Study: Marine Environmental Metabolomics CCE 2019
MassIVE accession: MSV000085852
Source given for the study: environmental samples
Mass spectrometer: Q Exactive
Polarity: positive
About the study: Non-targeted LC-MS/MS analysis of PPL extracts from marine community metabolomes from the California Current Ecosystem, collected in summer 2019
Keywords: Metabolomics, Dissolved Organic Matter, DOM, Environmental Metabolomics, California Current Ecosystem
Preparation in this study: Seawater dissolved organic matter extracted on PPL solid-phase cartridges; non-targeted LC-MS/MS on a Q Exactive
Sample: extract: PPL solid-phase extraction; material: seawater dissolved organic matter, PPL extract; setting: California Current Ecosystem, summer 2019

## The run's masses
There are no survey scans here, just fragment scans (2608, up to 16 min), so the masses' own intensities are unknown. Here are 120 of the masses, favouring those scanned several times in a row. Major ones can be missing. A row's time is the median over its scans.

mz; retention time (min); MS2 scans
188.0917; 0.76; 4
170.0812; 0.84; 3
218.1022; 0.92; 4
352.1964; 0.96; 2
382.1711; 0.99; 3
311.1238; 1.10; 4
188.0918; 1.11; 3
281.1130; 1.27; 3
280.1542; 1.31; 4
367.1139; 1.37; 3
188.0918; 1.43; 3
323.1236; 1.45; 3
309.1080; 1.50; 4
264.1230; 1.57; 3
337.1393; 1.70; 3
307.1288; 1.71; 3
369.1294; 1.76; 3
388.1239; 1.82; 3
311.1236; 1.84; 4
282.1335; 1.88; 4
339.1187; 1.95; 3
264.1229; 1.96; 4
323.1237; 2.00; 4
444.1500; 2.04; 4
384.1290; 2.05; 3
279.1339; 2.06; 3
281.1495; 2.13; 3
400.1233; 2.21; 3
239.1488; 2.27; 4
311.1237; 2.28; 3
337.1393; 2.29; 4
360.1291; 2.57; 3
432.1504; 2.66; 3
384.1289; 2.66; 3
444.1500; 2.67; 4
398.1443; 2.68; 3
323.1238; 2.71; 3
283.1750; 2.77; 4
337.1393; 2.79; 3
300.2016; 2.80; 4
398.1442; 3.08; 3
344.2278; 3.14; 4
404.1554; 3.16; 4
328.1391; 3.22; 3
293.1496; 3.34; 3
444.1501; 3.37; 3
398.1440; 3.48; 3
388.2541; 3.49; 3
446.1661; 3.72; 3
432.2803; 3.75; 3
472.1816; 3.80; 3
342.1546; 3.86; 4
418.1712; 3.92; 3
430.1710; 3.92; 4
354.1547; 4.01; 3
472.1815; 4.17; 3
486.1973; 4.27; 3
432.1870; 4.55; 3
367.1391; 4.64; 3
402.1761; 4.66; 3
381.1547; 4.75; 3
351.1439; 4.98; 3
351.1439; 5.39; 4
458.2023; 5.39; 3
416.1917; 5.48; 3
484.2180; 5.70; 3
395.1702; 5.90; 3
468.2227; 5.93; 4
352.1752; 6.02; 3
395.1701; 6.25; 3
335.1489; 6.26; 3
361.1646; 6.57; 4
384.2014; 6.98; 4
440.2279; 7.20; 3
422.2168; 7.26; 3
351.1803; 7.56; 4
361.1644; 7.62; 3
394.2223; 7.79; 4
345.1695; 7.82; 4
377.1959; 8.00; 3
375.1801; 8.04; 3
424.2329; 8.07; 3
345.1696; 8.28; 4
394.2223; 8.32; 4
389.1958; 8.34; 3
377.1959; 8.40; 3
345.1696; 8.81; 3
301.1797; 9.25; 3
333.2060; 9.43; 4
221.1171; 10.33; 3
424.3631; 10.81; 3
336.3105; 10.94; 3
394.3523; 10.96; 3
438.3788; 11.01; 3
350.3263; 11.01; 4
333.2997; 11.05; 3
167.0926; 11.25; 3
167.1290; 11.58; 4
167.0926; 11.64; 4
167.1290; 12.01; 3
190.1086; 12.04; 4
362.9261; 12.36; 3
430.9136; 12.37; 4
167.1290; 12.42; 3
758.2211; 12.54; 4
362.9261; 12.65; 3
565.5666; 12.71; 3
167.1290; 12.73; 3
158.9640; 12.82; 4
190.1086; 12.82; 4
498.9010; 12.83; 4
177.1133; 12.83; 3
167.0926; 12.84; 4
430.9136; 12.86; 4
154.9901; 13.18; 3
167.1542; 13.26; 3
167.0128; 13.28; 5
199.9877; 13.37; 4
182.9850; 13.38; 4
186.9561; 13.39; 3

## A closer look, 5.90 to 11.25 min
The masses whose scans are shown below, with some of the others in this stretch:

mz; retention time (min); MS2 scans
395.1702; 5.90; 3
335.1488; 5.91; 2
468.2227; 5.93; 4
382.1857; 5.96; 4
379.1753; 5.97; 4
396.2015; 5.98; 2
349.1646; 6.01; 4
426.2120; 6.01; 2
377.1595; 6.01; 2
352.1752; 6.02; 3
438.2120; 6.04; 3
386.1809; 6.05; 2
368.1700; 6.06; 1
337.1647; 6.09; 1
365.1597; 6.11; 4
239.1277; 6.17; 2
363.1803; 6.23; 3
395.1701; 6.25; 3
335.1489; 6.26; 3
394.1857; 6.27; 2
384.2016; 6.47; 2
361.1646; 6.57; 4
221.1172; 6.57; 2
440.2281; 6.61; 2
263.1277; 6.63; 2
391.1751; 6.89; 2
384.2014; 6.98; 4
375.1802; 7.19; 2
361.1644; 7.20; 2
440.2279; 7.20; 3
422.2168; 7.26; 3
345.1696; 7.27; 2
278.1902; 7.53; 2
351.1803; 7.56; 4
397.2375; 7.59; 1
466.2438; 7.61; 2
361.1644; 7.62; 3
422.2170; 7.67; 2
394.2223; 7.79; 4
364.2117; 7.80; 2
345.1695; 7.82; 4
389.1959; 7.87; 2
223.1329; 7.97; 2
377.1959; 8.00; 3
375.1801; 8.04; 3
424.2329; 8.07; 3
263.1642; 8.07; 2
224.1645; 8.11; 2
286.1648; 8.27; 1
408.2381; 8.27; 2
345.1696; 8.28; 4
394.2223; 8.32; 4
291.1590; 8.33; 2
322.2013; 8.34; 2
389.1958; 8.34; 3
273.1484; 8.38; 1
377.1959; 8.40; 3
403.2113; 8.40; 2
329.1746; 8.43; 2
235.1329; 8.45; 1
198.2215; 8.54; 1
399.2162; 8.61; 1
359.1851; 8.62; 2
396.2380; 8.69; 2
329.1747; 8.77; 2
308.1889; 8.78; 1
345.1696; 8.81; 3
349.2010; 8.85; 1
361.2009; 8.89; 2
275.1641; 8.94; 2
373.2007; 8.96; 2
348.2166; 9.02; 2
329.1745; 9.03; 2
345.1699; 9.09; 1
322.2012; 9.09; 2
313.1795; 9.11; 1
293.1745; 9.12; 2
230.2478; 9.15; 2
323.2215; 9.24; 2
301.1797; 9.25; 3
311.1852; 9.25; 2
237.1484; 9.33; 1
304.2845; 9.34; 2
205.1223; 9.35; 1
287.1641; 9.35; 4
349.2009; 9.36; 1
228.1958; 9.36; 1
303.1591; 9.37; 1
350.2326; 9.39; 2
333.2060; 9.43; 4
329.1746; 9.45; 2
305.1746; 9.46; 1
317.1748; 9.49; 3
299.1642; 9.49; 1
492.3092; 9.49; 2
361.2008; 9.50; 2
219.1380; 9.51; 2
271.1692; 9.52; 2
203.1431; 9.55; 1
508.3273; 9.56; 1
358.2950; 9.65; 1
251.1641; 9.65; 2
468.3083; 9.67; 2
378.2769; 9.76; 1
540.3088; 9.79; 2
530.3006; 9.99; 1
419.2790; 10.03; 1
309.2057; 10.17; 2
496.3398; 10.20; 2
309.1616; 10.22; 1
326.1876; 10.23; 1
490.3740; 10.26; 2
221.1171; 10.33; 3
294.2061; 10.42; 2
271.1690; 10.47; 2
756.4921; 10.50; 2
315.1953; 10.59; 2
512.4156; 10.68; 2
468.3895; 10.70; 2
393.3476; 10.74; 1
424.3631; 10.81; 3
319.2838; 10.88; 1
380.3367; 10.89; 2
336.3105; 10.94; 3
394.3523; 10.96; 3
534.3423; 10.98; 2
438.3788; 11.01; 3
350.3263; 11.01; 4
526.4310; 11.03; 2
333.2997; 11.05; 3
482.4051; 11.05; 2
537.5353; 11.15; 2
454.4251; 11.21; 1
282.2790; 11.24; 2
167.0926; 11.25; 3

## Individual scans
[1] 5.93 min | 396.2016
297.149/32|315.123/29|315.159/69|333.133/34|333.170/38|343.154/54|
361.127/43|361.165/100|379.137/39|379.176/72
C20H30NO7+; most likely C20H26O7 as [M+NH4]+. No structure assigned.
Peak formulas, by exact mass: 297.149 = C19H21O3+ | 315.123 = C18H19O5+ | 315.159 = C19H23O4+ | 333.170 = C19H25O5+ (CH5NO2 lost) | 343.154 = C20H23O5+ (2 H2O + NH3 lost) | 361.165 = C20H25O6+ (H2O + NH3 lost) | 379.176 = C20H27O7+ (NH3 lost)

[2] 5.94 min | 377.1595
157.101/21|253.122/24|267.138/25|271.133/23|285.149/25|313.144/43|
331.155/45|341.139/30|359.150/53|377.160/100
Ion formula C20H25O7+; adduct and structure open.
Peak formulas, by exact mass: 157.101 = C12H13+ | 267.138 = C18H19O2+ | 271.133 = C17H19O3+ | 285.149 = C18H21O3+ (C2H4O4 lost) | 313.144 = C19H21O4+ (CH2O2 + H2O lost) | 331.155 = C19H23O5+ (CH2O2 lost) | 341.139 = C20H21O5+ (2 H2O lost) | 359.150 = C20H23O6+ (H2O lost) | 377.160 = precursor

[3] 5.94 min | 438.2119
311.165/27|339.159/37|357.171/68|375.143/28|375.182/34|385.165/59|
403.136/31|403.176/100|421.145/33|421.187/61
C22H32NO8+; most likely C22H28O8 as [M+NH4]+. No structure assigned.
Peak formulas, by exact mass: 311.165 = C20H23O3+ | 339.159 = C21H23O4+ | 357.171 = C21H25O5+ | 375.182 = C21H27O6+ (CH5NO2 lost) | 385.165 = C22H25O6+ (2 H2O + NH3 lost) | 403.176 = C22H27O7+ (H2O + NH3 lost) | 421.187 = C22H29O8+ (NH3 lost)

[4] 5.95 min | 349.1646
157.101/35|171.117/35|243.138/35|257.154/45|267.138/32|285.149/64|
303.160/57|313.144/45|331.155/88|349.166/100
Ion formula C19H25O6+; adduct and structure open.
Peak formulas, by exact mass: 157.101 = C12H13+ | 171.117 = C13H15+ | 257.154 = C17H21O2+ (C2H4O4 lost) | 267.138 = C18H19O2+ | 285.149 = C18H21O3+ (CH2O2 + H2O lost) | 303.160 = C18H23O4+ (CH2O2 lost) | 313.144 = C19H21O4+ (2 H2O lost) | 331.155 = C19H23O5+ (H2O lost) | 349.166 = precursor

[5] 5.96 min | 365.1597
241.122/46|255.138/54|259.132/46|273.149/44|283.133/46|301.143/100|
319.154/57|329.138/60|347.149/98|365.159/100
Ion formula C19H25O7+; adduct and structure open.
Peak formulas, by exact mass: 241.122 = C16H17O2+ | 255.138 = C17H19O2+ | 273.149 = C17H21O3+ (C2H4O4 lost) | 283.133 = C18H19O3+ | 301.143 = C18H21O4+ (CH2O2 + H2O lost) | 319.154 = C18H23O5+ (CH2O2 lost) | 329.138 = C19H21O5+ (2 H2O lost) | 347.149 = C19H23O6+ (H2O lost) | 365.159 = precursor

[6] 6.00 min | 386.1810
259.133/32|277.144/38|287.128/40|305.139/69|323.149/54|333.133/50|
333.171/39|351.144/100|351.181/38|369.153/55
C18H28NO8+; most likely C18H24O8 as [M+NH4]+. No structure assigned.
Peak formulas, by exact mass: 259.133 = C16H19O3+ | 277.144 = C16H21O4+ | 287.128 = C17H19O4+ | 305.139 = C17H21O5+ | 323.149 = C17H23O6+ (CH5NO2 lost) | 333.133 = C18H21O6+ (2 H2O + NH3 lost) | 351.144 = C18H23O7+ (H2O + NH3 lost)

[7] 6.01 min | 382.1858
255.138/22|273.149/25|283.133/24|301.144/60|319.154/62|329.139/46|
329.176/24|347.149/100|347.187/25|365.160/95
C19H28NO7+; most likely C19H24O7 as [M+NH4]+. No structure assigned.
Peak formulas, by exact mass: 255.138 = C17H19O2+ | 273.149 = C17H21O3+ | 283.133 = C18H19O3+ | 301.144 = C18H21O4+ | 329.139 = C19H21O5+ (2 H2O + NH3 lost) | 347.149 = C19H23O6+ (H2O + NH3 lost) | 365.160 = C19H25O7+ (NH3 lost)

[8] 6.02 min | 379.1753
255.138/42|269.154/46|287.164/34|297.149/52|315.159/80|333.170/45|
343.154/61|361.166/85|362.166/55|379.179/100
Ion formula C20H27O7+; adduct and structure open.
Peak formulas, by exact mass: 255.138 = C17H19O2+ | 269.154 = C18H21O2+ | 287.164 = C18H23O3+ (C2H4O4 lost) | 297.149 = C19H21O3+ | 315.159 = C19H23O4+ (CH2O2 + H2O lost) | 333.170 = C19H25O5+ (CH2O2 lost) | 343.154 = C20H23O5+ (2 H2O lost) | 361.166 = C20H25O6+ (H2O lost) | 379.179 = precursor

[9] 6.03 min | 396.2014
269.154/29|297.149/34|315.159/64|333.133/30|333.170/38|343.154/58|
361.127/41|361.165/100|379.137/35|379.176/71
Ion formula C20H30NO7+; adduct and structure open.
Peak formulas, by exact mass: 269.154 = C18H21O2+ | 297.149 = C19H21O3+ | 315.159 = C19H23O4+ | 333.170 = C19H25O5+ (CH5NO2 lost) | 343.154 = C20H23O5+ (2 H2O + NH3 lost) | 361.165 = C20H25O6+ (H2O + NH3 lost) | 379.176 = C20H27O7+ (NH3 lost)

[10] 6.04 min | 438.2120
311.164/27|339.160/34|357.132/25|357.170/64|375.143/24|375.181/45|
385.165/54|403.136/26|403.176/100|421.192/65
C22H32NO8+; most likely C22H28O8 as [M+NH4]+. No structure assigned.
Peak formulas, by exact mass: 311.164 = C20H23O3+ | 339.160 = C21H23O4+ | 357.170 = C21H25O5+ | 375.181 = C21H27O6+ (CH5NO2 lost) | 385.165 = C22H25O6+ (2 H2O + NH3 lost) | 403.176 = C22H27O7+ (H2O + NH3 lost)

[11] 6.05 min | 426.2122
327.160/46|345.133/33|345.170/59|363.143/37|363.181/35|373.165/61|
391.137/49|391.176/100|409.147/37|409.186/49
C21H32NO8+; most likely C21H28O8 as [M+NH4]+. No structure assigned.
Peak formulas, by exact mass: 327.160 = C20H23O4+ | 345.133 = C19H21O6+ | 345.170 = C20H25O5+ | 363.181 = C20H27O6+ (CH5NO2 lost) | 373.165 = C21H25O6+ (2 H2O + NH3 lost) | 391.176 = C21H27O7+ (H2O + NH3 lost) | 409.186 = C21H29O8+ (NH3 lost)

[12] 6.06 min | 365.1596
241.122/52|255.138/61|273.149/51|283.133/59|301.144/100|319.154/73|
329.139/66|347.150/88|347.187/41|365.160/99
Ion formula C19H25O7+; adduct and structure open.
Peak formulas, by exact mass: 241.122 = C16H17O2+ | 255.138 = C17H19O2+ | 273.149 = C17H21O3+ (C2H4O4 lost) | 283.133 = C18H19O3+ | 301.144 = C18H21O4+ (CH2O2 + H2O lost) | 319.154 = C18H23O5+ (CH2O2 lost) | 329.139 = C19H21O5+ (2 H2O lost) | 347.150 = C19H23O6+ (H2O lost) | 365.160 = precursor

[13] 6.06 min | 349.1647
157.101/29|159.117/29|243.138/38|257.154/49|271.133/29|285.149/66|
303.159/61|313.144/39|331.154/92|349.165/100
Ion formula C19H25O6+; adduct and structure open.
Peak formulas, by exact mass: 157.101 = C12H13+ | 159.117 = C12H15+ | 257.154 = C17H21O2+ (C2H4O4 lost) | 271.133 = C17H19O3+ (C2H6O3 lost) | 285.149 = C18H21O3+ (CH2O2 + H2O lost) | 303.159 = C18H23O4+ (CH2O2 lost) | 313.144 = C19H21O4+ (2 H2O lost) | 331.154 = C19H23O5+ (H2O lost) | 349.165 = precursor

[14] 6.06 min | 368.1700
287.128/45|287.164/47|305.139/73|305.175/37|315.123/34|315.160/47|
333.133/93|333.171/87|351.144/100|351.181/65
C18H26NO7+; most likely C18H22O7 as [M+NH4]+. No structure assigned.
Peak formulas, by exact mass: 287.128 = C17H19O4+ | 305.139 = C17H21O5+ (CH5NO2 lost) | 315.123 = C18H19O5+ (2 H2O + NH3 lost) | 333.133 = C18H21O6+ (H2O + NH3 lost) | 351.144 = C18H23O7+ (NH3 lost)

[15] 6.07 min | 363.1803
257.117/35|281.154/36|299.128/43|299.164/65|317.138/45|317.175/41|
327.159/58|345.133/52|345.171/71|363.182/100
Ion formula C20H27O6+; adduct and structure open.
Peak formulas, by exact mass: 257.117 = C16H17O3+ | 281.154 = C19H21O2+ | 299.128 = C18H19O4+ | 299.164 = C19H23O3+ (CH2O2 + H2O lost) | 317.138 = C18H21O5+ (C2H6O lost) | 317.175 = C19H25O4+ (CH2O2 lost) | 327.159 = C20H23O4+ (2 H2O lost) | 345.171 = C20H25O5+ (H2O lost) | 363.182 = precursor

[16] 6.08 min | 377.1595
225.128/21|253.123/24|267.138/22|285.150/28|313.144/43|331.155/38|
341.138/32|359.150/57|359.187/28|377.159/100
Ion formula C20H25O7+; adduct and structure open.
Peak formulas, by exact mass: 225.128 = C16H17O+ | 253.123 = C17H17O2+ | 267.138 = C18H19O2+ | 285.150 = C18H21O3+ (C2H4O4 lost) | 313.144 = C19H21O4+ (CH2O2 + H2O lost) | 331.155 = C19H23O5+ (CH2O2 lost) | 341.138 = C20H21O5+ (2 H2O lost) | 359.150 = C20H23O6+ (H2O lost) | 377.159 = precursor

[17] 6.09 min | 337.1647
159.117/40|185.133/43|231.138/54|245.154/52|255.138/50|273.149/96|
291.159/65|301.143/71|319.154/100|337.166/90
Ion formula C18H25O6+; adduct and structure open.
Peak formulas, by exact mass: 159.117 = C12H15+ | 185.133 = C14H17+ | 245.154 = C16H21O2+ (C2H4O4 lost) | 255.138 = C17H19O2+ | 273.149 = C17H21O3+ (CH2O2 + H2O lost) | 291.159 = C17H23O4+ (CH2O2 lost) | 301.143 = C18H21O4+ (2 H2O lost) | 319.154 = C18H23O5+ (H2O lost) | 337.166 = precursor

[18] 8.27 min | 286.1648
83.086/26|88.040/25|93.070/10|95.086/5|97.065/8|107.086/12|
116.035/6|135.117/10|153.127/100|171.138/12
Ion formula C14H24NO5+; adduct and structure open. Likely class: Carboxylic acids and derivatives.
Peak formulas, by exact mass: 83.086 = C6H11+ | 88.040 = C3H6NO2+ | 93.070 = C7H9+ | 95.086 = C7H11+ | 97.065 = C6H9O+ | 107.086 = C8H11+ | 116.035 = C4H6NO3+ | 135.117 = C10H15+ | 153.127 = C10H17O+ | 171.138 = C10H19O2+

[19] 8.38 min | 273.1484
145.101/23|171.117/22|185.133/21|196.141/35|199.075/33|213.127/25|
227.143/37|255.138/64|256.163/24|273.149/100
Ion formula C17H21O3+; adduct and structure open.
Peak formulas, by exact mass: 171.117 = C13H15+ | 185.133 = C14H17+ (C3H4O3 lost) | 199.075 = C13H11O2+ (C4H10O lost) | 213.127 = C15H17O+ (C2H4O2 lost) | 227.143 = C16H19O+ (CH2O2 lost) | 255.138 = C17H19O2+ (H2O lost) | 273.149 = precursor

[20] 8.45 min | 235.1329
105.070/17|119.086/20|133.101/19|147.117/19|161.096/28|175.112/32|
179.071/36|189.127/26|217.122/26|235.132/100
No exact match. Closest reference: Eremofortin B, C=C(C)C1CC2(C)C(=CC1=O)C1OC1C(O)C2C ([M+H]+ 249.1485), shifted by -14.0157 (-CH2). Ion C14H19O3+, neutral C14H18O3. Treat the relationship as a lead only.
Peak formulas, by exact mass: 105.070 = C8H9+ | 119.086 = C9H11+ | 133.101 = C10H13+ | 147.117 = C11H15+ (C3H4O3 lost) | 161.096 = C11H13O+ (C3H6O2 lost) | 175.112 = C12H15O+ (C2H4O2 lost) | 179.071 = C10H11O3+ (C4H8 lost) | 189.127 = C13H17O+ (CH2O2 lost) | 217.122 = C14H17O2+ (H2O lost) | 235.132 = precursor

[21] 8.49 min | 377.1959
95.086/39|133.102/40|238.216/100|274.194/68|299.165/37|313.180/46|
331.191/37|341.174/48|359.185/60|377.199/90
C21H29O6+; most likely C21H28O6 as [M+H]+. No structure assigned. Likely class: Prenol lipids.
Peak formulas, by exact mass: 95.086 = C7H11+ | 133.102 = C10H13+ | 274.194 = C18H26O2+• | 299.165 = C19H23O3+ (C2H6O3 lost) | 313.180 = C20H25O3+ (CH2O2 + H2O lost) | 331.191 = C20H27O4+ (CH2O2 lost) | 377.199 = precursor

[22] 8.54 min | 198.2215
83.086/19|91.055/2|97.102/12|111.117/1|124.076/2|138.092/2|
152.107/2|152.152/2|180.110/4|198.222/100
Ion formula C13H28N+; adduct and structure open.
Peak formulas, by exact mass: 83.086 = C6H11+ | 97.102 = C7H13+ | 111.117 = C8H15+ (C5H13N lost) | 198.222 = precursor

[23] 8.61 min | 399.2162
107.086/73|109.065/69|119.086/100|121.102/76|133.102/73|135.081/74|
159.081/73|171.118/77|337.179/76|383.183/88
Ion formula probably C24H31O5+.
Peak formulas, by exact mass: 107.086 = C8H11+ | 109.065 = C7H9O+ | 119.086 = C9H11+ | 121.102 = C9H13+ | 133.102 = C10H13+ | 135.081 = C9H11O+ | 159.081 = C11H11O+ | 171.118 = C13H15+

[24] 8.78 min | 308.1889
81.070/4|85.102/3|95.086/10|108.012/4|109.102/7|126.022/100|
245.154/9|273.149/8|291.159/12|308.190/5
Ion formula C14H30NO4S+; adduct and structure open. Likely class: Fatty Acyls.
Peak formulas, by exact mass: 95.086 = C7H11+ | 108.012 = C2H6NO2S+ | 109.102 = C8H13+ | 126.022 = C2H8NO3S+ | 308.190 = precursor

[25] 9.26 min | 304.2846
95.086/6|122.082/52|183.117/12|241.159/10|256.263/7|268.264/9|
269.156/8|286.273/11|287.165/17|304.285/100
Ion formula C17H38NO3+; adduct and structure open.
Peak formulas, by exact mass: 95.086 = C7H11+ | 122.082 = C4H12NO3+ | 256.263 = C16H34NO+ (CH4O2 lost) | 268.264 = C17H34NO+ (2 H2O lost) | 304.285 = precursor

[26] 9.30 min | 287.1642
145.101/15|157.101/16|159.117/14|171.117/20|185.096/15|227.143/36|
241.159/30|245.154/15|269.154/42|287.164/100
Ion formula C18H23O3+; adduct and structure open.
Peak formulas, by exact mass: 157.101 = C12H13+ | 159.117 = C12H15+ | 171.117 = C13H15+ | 185.096 = C13H13O+ | 245.154 = C16H21O2+ (C2H2O lost) | 269.154 = C18H21O2+ (H2O lost) | 287.164 = precursor

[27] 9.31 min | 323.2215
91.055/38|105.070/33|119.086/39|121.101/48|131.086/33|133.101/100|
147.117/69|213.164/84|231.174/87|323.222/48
Ion formula C19H31O4+; adduct and structure open.
Peak formulas, by exact mass: 91.055 = C7H7+ | 105.070 = C8H9+ | 119.086 = C9H11+ | 121.101 = C9H13+ | 131.086 = C10H11+ | 133.101 = C10H13+ | 147.117 = C11H15+ | 213.164 = C16H21+ | 231.174 = C16H23O+ (C3H8O3 lost) | 323.222 = precursor

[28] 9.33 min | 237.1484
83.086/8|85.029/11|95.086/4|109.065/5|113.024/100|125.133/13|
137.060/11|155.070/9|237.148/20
Ion formula C14H21O3+; adduct and structure open.
Peak formulas, by exact mass: 83.086 = C6H11+ | 85.029 = C4H5O2+ | 95.086 = C7H11+ | 109.065 = C7H9O+ | 113.024 = C5H5O3+ | 125.133 = C9H17+ | 137.060 = C8H9O2+ | 155.070 = C8H11O3+ (C6H10 lost) | 237.148 = precursor

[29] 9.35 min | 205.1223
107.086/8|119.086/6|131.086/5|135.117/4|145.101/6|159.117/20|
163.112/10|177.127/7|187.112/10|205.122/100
Ion formula C13H17O2+; adduct and structure open.
Peak formulas, by exact mass: 107.086 = C8H11+ (C5H6O2 lost) | 119.086 = C9H11+ (C4H6O2 lost) | 131.086 = C10H11+ (C3H6O2 lost) | 135.117 = C10H15+ (C3H2O2 lost) | 159.117 = C12H15+ (CH2O2 lost) | 163.112 = C11H15O+ (C2H2O lost) | 177.127 = C12H17O+ (CO lost) | 187.112 = C13H15O+ (H2O lost) | 205.122 = precursor

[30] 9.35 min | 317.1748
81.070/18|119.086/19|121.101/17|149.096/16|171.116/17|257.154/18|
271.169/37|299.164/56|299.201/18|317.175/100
Ion formula C19H25O4+; adduct and structure open.
Peak formulas, by exact mass: 81.070 = C6H9+ | 119.086 = C9H11+ | 121.101 = C9H13+ | 149.096 = C10H13O+ | 171.116 = C13H15+ | 257.154 = C17H21O2+ (C2H4O2 lost) | 271.169 = C18H23O2+ (CH2O2 lost) | 299.164 = C19H23O3+ (H2O lost) | 317.175 = precursor

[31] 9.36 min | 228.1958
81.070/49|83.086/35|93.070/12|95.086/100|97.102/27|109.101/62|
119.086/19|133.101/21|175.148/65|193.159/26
Ion formula C13H26NO2+; adduct and structure open. Likely class: Fatty Acyls.
Peak formulas, by exact mass: 81.070 = C6H9+ | 83.086 = C6H11+ | 93.070 = C7H9+ | 95.086 = C7H11+ | 97.102 = C7H13+ | 109.101 = C8H13+ | 119.086 = C9H11+ | 133.101 = C10H13+ | 175.148 = C13H19+ (2 H2O + NH3 lost) | 193.159 = C13H21O+ (H2O + NH3 lost)

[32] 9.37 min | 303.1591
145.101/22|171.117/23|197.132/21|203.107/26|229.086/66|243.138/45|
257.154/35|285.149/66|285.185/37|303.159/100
Ion formula C18H23O4+; adduct and structure open.
Peak formulas, by exact mass: 171.117 = C13H15+ | 197.132 = C15H17+ | 203.107 = C13H15O2+ | 229.086 = C14H13O3+ (C4H10O lost) | 243.138 = C16H19O2+ (C2H4O2 lost) | 257.154 = C17H21O2+ (CH2O2 lost) | 285.149 = C18H21O3+ (H2O lost) | 303.159 = precursor

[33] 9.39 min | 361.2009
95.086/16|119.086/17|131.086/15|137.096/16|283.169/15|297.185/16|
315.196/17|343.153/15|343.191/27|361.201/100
Ion formula C21H29O5+; adduct and structure open.
Peak formulas, by exact mass: 95.086 = C7H11+ | 119.086 = C9H11+ | 131.086 = C10H11+ | 137.096 = C9H13O+ | 283.169 = C19H23O2+ (C2H6O3 lost) | 297.185 = C20H25O2+ (CH2O2 + H2O lost) | 315.196 = C20H27O3+ (CH2O2 lost) | 343.191 = C21H27O4+ (H2O lost) | 361.201 = precursor

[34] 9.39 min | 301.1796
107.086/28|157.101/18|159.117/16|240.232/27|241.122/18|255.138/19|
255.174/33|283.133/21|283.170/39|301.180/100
Ion formula C19H25O3+; adduct and structure open.
Peak formulas, by exact mass: 107.086 = C8H11+ | 157.101 = C12H13+ | 159.117 = C12H15+ | 241.122 = C16H17O2+ (C3H8O lost) | 255.138 = C17H19O2+ (C2H6O lost) | 255.174 = C18H23O+ (CH2O2 lost) | 283.170 = C19H23O2+ (H2O lost) | 301.180 = precursor

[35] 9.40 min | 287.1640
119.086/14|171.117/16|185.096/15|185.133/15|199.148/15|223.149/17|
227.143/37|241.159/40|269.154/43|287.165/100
Ion formula C18H23O3+; adduct and structure open.
Peak formulas, by exact mass: 119.086 = C9H11+ | 171.117 = C13H15+ | 185.133 = C14H17+ | 199.148 = C15H19+ (C3H4O3 lost) | 223.149 = C17H19+ (CH2O2 + H2O lost) | 241.159 = C17H21O+ (CH2O2 lost) | 269.154 = C18H21O2+ (H2O lost) | 287.165 = precursor

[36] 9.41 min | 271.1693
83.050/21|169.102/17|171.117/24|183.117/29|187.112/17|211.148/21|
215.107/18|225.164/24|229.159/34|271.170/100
Ion formula C18H23O2+; adduct and structure open.
Peak formulas, by exact mass: 83.050 = C5H7O+ | 169.102 = C13H13+ | 171.117 = C13H15+ | 183.117 = C14H15+ (C4H8O2 lost) | 187.112 = C13H15O+ (C5H8O lost) | 211.148 = C16H19+ (C2H4O2 lost) | 215.107 = C14H15O2+ (C4H8 lost) | 225.164 = C17H21+ (CH2O2 lost) | 229.159 = C16H21O+ (C2H2O lost) | 271.170 = precursor

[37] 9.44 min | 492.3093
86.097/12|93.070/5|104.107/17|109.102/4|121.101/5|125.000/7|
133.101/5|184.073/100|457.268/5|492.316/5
[M+H]+ of LPC 16:2, C24H46NO7P (rule-based lipid annotation).
Peak formulas, by exact mass: 86.097 = C5H12N+ | 93.070 = C7H9+ | 104.107 = C5H14NO+ | 109.102 = C8H13+ | 121.101 = C9H13+ | 125.000 = C2H6O4P+ | 133.101 = C10H13+ | 184.073 = C5H15NO4P+

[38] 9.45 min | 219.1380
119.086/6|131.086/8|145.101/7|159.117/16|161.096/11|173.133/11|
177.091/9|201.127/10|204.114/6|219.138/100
Ion formula C14H19O2+; adduct and structure open.
Peak formulas, by exact mass: 119.086 = C9H11+ | 131.086 = C10H11+ (C4H8O2 lost) | 159.117 = C12H15+ (C2H4O2 lost) | 161.096 = C11H13O+ (C3H6O lost) | 173.133 = C13H17+ (CH2O2 lost) | 177.091 = C11H13O2+ (C3H6 lost) | 201.127 = C14H17O+ (H2O lost) | 204.114 = C13H16O2+• | 219.138 = precursor

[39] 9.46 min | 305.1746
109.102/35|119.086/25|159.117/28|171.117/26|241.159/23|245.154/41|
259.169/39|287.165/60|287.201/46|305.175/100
Ion formula C18H25O4+; adduct and structure open.
Peak formulas, by exact mass: 109.102 = C8H13+ | 119.086 = C9H11+ | 159.117 = C12H15+ | 171.117 = C13H15+ | 241.159 = C17H21O+ (CH2O2 + H2O lost) | 245.154 = C16H21O2+ (C2H4O2 lost) | 259.169 = C17H23O2+ (CH2O2 lost) | 287.165 = C18H23O3+ (H2O lost) | 305.175 = precursor

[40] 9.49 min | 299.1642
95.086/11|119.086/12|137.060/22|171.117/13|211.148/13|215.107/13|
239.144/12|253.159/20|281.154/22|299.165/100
Ion formula C19H23O3+; adduct and structure open.
Peak formulas, by exact mass: 95.086 = C7H11+ | 119.086 = C9H11+ | 137.060 = C8H9O2+ | 171.117 = C13H15+ | 215.107 = C14H15O2+ (C5H8O lost) | 239.144 = C17H19O+ (C2H4O2 lost) | 253.159 = C18H21O+ (CH2O2 lost) | 281.154 = C19H21O2+ (H2O lost) | 299.165 = precursor

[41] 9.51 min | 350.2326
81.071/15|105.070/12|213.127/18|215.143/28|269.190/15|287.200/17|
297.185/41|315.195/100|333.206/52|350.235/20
C20H32NO4+; most likely C20H28O4 as [M+NH4]+. No structure assigned.
Peak formulas, by exact mass: 81.071 = C6H9+ | 105.070 = C8H9+ | 215.143 = C15H19O+ | 269.190 = C19H25O+ | 315.195 = C20H27O3+ (H2O + NH3 lost) | 350.235 = precursor

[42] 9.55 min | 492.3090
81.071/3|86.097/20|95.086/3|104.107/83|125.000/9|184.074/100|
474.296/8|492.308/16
Lipid: LPC 16:2 (C24H46NO7P, [M+H]+).
Peak formulas, by exact mass: 86.097 = C5H12N+ | 104.107 = C5H14NO+ | 125.000 = C2H6O4P+ | 184.074 = C5H15NO4P+ | 492.308 = precursor

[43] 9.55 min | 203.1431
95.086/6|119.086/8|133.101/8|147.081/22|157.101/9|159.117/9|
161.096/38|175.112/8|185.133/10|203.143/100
Ion formula C14H19O+; adduct and structure open.
Peak formulas, by exact mass: 95.086 = C7H11+ | 119.086 = C9H11+ (C5H8O lost) | 133.101 = C10H13+ (C4H6O lost) | 147.081 = C10H11O+ (C4H8 lost) | 157.101 = C12H13+ (C2H6O lost) | 159.117 = C12H15+ (C2H4O lost) | 161.096 = C11H13O+ (C3H6 lost) | 175.112 = C12H15O+ (C2H4 lost) | 185.133 = C14H17+ (H2O lost) | 203.143 = precursor

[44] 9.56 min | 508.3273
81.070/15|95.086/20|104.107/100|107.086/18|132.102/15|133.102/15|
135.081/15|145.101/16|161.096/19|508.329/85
Ion formula C28H46NO7+; adduct and structure open.
Peak formulas, by exact mass: 81.070 = C6H9+ | 95.086 = C7H11+ | 104.107 = C5H14NO+ | 107.086 = C8H11+ | 132.102 = C6H14NO2+ | 133.102 = C10H13+ | 135.081 = C9H11O+ | 161.096 = C11H13O+ | 508.329 = precursor

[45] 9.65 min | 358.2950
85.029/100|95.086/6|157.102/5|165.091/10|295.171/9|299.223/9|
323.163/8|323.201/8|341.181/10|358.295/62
Lipid: CAR 13:0 (C20H39NO4, [M+H]+).
Peak formulas, by exact mass: 85.029 = C4H5O2+ | 95.086 = C7H11+ | 157.102 = C12H13+ | 165.091 = C10H13O2+ | 299.223 = C17H31O4+ (C3H9N lost) | 358.295 = precursor

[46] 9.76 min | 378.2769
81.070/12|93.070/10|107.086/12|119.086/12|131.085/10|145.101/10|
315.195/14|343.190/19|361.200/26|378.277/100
Low-mass fragments fit 131.085 C10H11+, 119.086 C9H11+, 107.086 C8H11+, 93.070 C7H9+, 81.070 C6H9+. No confident formula. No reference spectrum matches.

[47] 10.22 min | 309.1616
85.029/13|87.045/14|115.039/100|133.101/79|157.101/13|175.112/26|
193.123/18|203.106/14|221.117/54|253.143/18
Low-mass fragments fit 157.101 C12H13+, 133.101 C10H13+, 87.045 C4H7O2+, 85.029 C4H5O2+. No confident formula. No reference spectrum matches.

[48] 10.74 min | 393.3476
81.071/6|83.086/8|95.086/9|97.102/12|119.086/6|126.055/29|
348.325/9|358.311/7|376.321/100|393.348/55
Ion formula C24H45N2O2+; adduct and structure open.
Peak formulas, by exact mass: 81.071 = C6H9+ | 83.086 = C6H11+ | 95.086 = C7H11+ | 97.102 = C7H13+ | 119.086 = C9H11+ | 126.055 = C6H8NO2+ | 358.311 = C24H40NO+ (H2O + NH3 lost) | 376.321 = C24H42NO2+ (NH3 lost) | 393.348 = precursor

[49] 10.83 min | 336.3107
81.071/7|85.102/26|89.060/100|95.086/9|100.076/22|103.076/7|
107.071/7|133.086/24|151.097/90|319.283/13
Ion formula C18H42NO4+; adduct and structure open. Likely class: Organooxygen compounds.
Peak formulas, by exact mass: 81.071 = C6H9+ | 85.102 = C6H13+ | 95.086 = C7H11+ | 103.076 = C5H11O2+ | 107.071 = C4H11O3+ | 151.097 = C6H15O4+

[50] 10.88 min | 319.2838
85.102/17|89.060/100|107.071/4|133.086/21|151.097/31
Level 2: Triethylene Glycol Monododecyl Ether | C18H38O4 | [M+H]+ | C(CCCCCC)CCCCCOCCOCCOCCO The spectrum does not place double bonds or branches.
Peak formulas, by exact mass: 85.102 = C6H13+ | 107.071 = C4H11O3+ | 151.097 = C6H15O4+

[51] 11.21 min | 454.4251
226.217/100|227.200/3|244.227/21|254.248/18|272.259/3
C28H56NO3+; most likely C28H55NO3 as [M+H]+. No structure assigned. Likely class: Fatty Acyls.
Possible structures for C28H55NO3 [M+H]+ (probability): 16% CCCCCCCCCCCCCC(=O)OCCNC(=O)CCCCCCCCCCC (in silico) | 4% N-dodecanoyl-N-(2-hydroxyethyl)tetradecanamide, CCCCCCCCCCCCCC(=O)N(CCO)C(=O)CCCCCCCCCCC | 80% not listed
Peak formulas, by exact mass: 226.217 = C14H28NO+ | 244.227 = C14H30NO2+ | 254.248 = C16H32NO+

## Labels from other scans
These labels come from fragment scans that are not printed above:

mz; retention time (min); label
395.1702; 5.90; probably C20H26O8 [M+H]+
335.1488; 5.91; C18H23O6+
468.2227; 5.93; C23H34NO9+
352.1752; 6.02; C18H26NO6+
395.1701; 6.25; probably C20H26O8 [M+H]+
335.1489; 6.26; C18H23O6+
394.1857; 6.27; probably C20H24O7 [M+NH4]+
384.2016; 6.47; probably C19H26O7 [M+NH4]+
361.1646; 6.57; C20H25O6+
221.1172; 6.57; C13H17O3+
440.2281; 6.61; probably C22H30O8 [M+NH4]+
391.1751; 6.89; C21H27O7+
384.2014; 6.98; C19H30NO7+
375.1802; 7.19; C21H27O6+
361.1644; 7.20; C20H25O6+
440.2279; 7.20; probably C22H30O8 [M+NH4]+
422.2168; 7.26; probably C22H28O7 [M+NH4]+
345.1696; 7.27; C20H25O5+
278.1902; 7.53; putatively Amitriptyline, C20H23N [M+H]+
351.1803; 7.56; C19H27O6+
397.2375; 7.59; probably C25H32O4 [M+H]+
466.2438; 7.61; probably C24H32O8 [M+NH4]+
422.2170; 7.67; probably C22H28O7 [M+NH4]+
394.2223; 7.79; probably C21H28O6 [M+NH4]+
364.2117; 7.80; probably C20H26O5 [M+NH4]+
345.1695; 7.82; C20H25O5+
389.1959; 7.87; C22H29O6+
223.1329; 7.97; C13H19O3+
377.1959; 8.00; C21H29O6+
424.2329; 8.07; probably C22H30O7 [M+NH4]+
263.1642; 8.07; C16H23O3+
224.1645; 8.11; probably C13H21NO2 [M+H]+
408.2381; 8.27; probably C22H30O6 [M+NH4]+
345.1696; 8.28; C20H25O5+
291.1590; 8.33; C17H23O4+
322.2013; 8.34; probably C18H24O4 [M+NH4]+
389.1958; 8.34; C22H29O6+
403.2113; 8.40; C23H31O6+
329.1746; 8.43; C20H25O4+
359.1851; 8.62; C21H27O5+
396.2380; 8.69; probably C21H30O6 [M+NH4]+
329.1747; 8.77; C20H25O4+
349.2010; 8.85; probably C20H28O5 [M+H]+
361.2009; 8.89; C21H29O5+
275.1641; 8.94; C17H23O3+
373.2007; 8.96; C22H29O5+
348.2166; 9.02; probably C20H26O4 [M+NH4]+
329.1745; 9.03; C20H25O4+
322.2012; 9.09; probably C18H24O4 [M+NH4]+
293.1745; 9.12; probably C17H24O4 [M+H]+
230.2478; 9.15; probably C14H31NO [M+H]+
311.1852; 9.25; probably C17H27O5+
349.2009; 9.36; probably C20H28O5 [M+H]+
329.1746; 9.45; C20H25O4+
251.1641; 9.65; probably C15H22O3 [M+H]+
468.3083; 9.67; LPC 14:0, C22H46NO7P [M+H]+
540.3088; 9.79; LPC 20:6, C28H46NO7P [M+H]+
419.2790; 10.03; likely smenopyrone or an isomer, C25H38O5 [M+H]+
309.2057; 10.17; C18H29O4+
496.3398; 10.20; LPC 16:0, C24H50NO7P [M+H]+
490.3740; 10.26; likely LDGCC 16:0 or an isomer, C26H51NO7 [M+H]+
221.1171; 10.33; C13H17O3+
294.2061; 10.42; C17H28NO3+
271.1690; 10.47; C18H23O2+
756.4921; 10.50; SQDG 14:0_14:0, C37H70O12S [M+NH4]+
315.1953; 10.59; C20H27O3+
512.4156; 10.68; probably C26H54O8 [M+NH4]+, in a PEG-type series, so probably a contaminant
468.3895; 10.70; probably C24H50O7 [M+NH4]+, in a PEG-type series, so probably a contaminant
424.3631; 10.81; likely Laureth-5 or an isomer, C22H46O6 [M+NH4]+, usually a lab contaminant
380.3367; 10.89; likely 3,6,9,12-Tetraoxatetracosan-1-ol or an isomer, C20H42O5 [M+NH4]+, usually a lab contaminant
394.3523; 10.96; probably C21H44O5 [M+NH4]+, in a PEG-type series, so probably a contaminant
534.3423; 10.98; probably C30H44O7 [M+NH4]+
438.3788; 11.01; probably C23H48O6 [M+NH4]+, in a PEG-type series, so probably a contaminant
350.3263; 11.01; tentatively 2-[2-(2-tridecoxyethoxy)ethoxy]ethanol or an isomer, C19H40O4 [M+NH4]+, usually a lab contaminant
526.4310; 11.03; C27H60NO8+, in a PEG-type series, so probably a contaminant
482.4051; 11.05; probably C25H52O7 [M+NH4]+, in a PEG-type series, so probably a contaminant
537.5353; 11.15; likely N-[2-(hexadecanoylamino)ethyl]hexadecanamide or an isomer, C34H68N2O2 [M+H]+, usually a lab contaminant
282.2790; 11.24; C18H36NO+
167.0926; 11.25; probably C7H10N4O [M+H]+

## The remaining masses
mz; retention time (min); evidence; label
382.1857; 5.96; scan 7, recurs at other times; probably C19H24O7 [M+NH4]+ (perhaps background, or a peak's tail)
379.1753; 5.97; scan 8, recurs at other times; C20H27O7+ (perhaps background, or a peak's tail)
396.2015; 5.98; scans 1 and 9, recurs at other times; probably C20H26O7 [M+NH4]+ (perhaps background, or a peak's tail)
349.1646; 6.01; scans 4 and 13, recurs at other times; C19H25O6+ (perhaps background, or a peak's tail)
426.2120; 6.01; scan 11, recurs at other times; probably C21H28O8 [M+NH4]+ (perhaps background, or a peak's tail)
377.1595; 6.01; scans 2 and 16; C20H25O7+
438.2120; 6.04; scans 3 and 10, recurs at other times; probably C22H28O8 [M+NH4]+ (perhaps background, or a peak's tail)
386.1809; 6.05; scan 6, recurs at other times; probably C18H24O8 [M+NH4]+ (perhaps background, or a peak's tail)
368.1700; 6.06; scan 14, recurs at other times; probably C18H22O7 [M+NH4]+ (perhaps background, or a peak's tail)
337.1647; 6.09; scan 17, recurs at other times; C18H25O6+ (perhaps background, or a peak's tail)
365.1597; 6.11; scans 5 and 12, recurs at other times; C19H25O7+ (perhaps background, or a peak's tail)
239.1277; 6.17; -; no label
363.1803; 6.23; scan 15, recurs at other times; C20H27O6+ (perhaps background, or a peak's tail)
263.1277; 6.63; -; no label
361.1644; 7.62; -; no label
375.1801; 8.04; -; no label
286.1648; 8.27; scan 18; C14H24NO5+
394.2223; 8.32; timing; probably [M+NH4]+ of the molecule that gives 377.1959 (C21H28O6)
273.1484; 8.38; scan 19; C17H21O3+
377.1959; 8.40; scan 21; probably C21H28O6 [M+H]+
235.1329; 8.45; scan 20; probably C14H18O3 [M+H]+
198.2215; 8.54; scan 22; C13H28N+
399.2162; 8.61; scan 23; tentatively C24H31O5+
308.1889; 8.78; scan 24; C14H30NO4S+
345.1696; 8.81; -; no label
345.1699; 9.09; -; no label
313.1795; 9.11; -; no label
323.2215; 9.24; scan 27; C19H31O4+
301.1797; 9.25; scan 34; C19H25O3+
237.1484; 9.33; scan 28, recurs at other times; C14H21O3+ (perhaps background, or a peak's tail)
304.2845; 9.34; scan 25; C17H38NO3+
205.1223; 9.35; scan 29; C13H17O2+
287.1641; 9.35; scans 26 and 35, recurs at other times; C18H23O3+ (perhaps background, or a peak's tail)
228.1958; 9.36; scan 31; C13H26NO2+
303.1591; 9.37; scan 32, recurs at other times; C18H23O4+ (perhaps background, or a peak's tail)
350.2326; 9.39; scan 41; probably C20H28O4 [M+NH4]+
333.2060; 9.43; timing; probably [M+H]+ of the molecule that gives 350.2326 (C20H28O4)
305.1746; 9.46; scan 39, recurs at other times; C18H25O4+ (perhaps background, or a peak's tail)
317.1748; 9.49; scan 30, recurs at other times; C19H25O4+ (perhaps background, or a peak's tail)
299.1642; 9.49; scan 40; C19H23O3+
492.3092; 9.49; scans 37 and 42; LPC 16:2, C24H46NO7P [M+H]+
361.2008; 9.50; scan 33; C21H29O5+
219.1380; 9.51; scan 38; C14H19O2+
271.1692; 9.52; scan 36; C18H23O2+
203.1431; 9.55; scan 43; C14H19O+
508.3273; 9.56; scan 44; C28H46NO7+
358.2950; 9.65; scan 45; CAR 13:0, C20H39NO4 [M+H]+
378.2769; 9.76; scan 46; no label
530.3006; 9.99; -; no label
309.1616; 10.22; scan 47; no label
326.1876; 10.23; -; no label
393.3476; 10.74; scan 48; C24H45N2O2+
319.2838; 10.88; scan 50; putatively Triethylene Glycol Monododecyl Ether or an isomer, C18H38O4 [M+H]+, usually a lab contaminant
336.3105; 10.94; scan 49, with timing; probably [M+NH4]+ of the molecule that gives 319.2838 (putatively Triethylene Glycol Monododecyl Ether or an isomer), usually a lab contaminant
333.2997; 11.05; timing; probably [M+H]+ of the molecule that gives 350.3263 (tentatively 2-[2-(2-tridecoxyethoxy)ethoxy]ethanol or an isomer), usually a lab contaminant
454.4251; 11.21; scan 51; probably C28H55NO3 [M+H]+

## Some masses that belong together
- At 8.40 min, 2 masses probably come from one molecule, C21H28O6: 377.1959 [M+H]+ and 394.2223 [M+NH4]+.
- At 9.39 min, 2 masses probably come from one molecule, C20H28O4: 350.2326 [M+NH4]+ and 333.2060 [M+H]+.
- At 10.88 min, 2 masses probably come from one molecule, putatively Triethylene Glycol Monododecyl Ether or an isomer (C18H38O4), usually a lab contaminant: 319.2838 [M+H]+ and 336.3105 [M+NH4]+.
- At 11.01 min, 2 masses probably come from one molecule, tentatively 2-[2-(2-tridecoxyethoxy)ethoxy]ethanol or an isomer (C19H40O4), usually a lab contaminant: 350.3263 [M+NH4]+ and 333.2997 [M+H]+.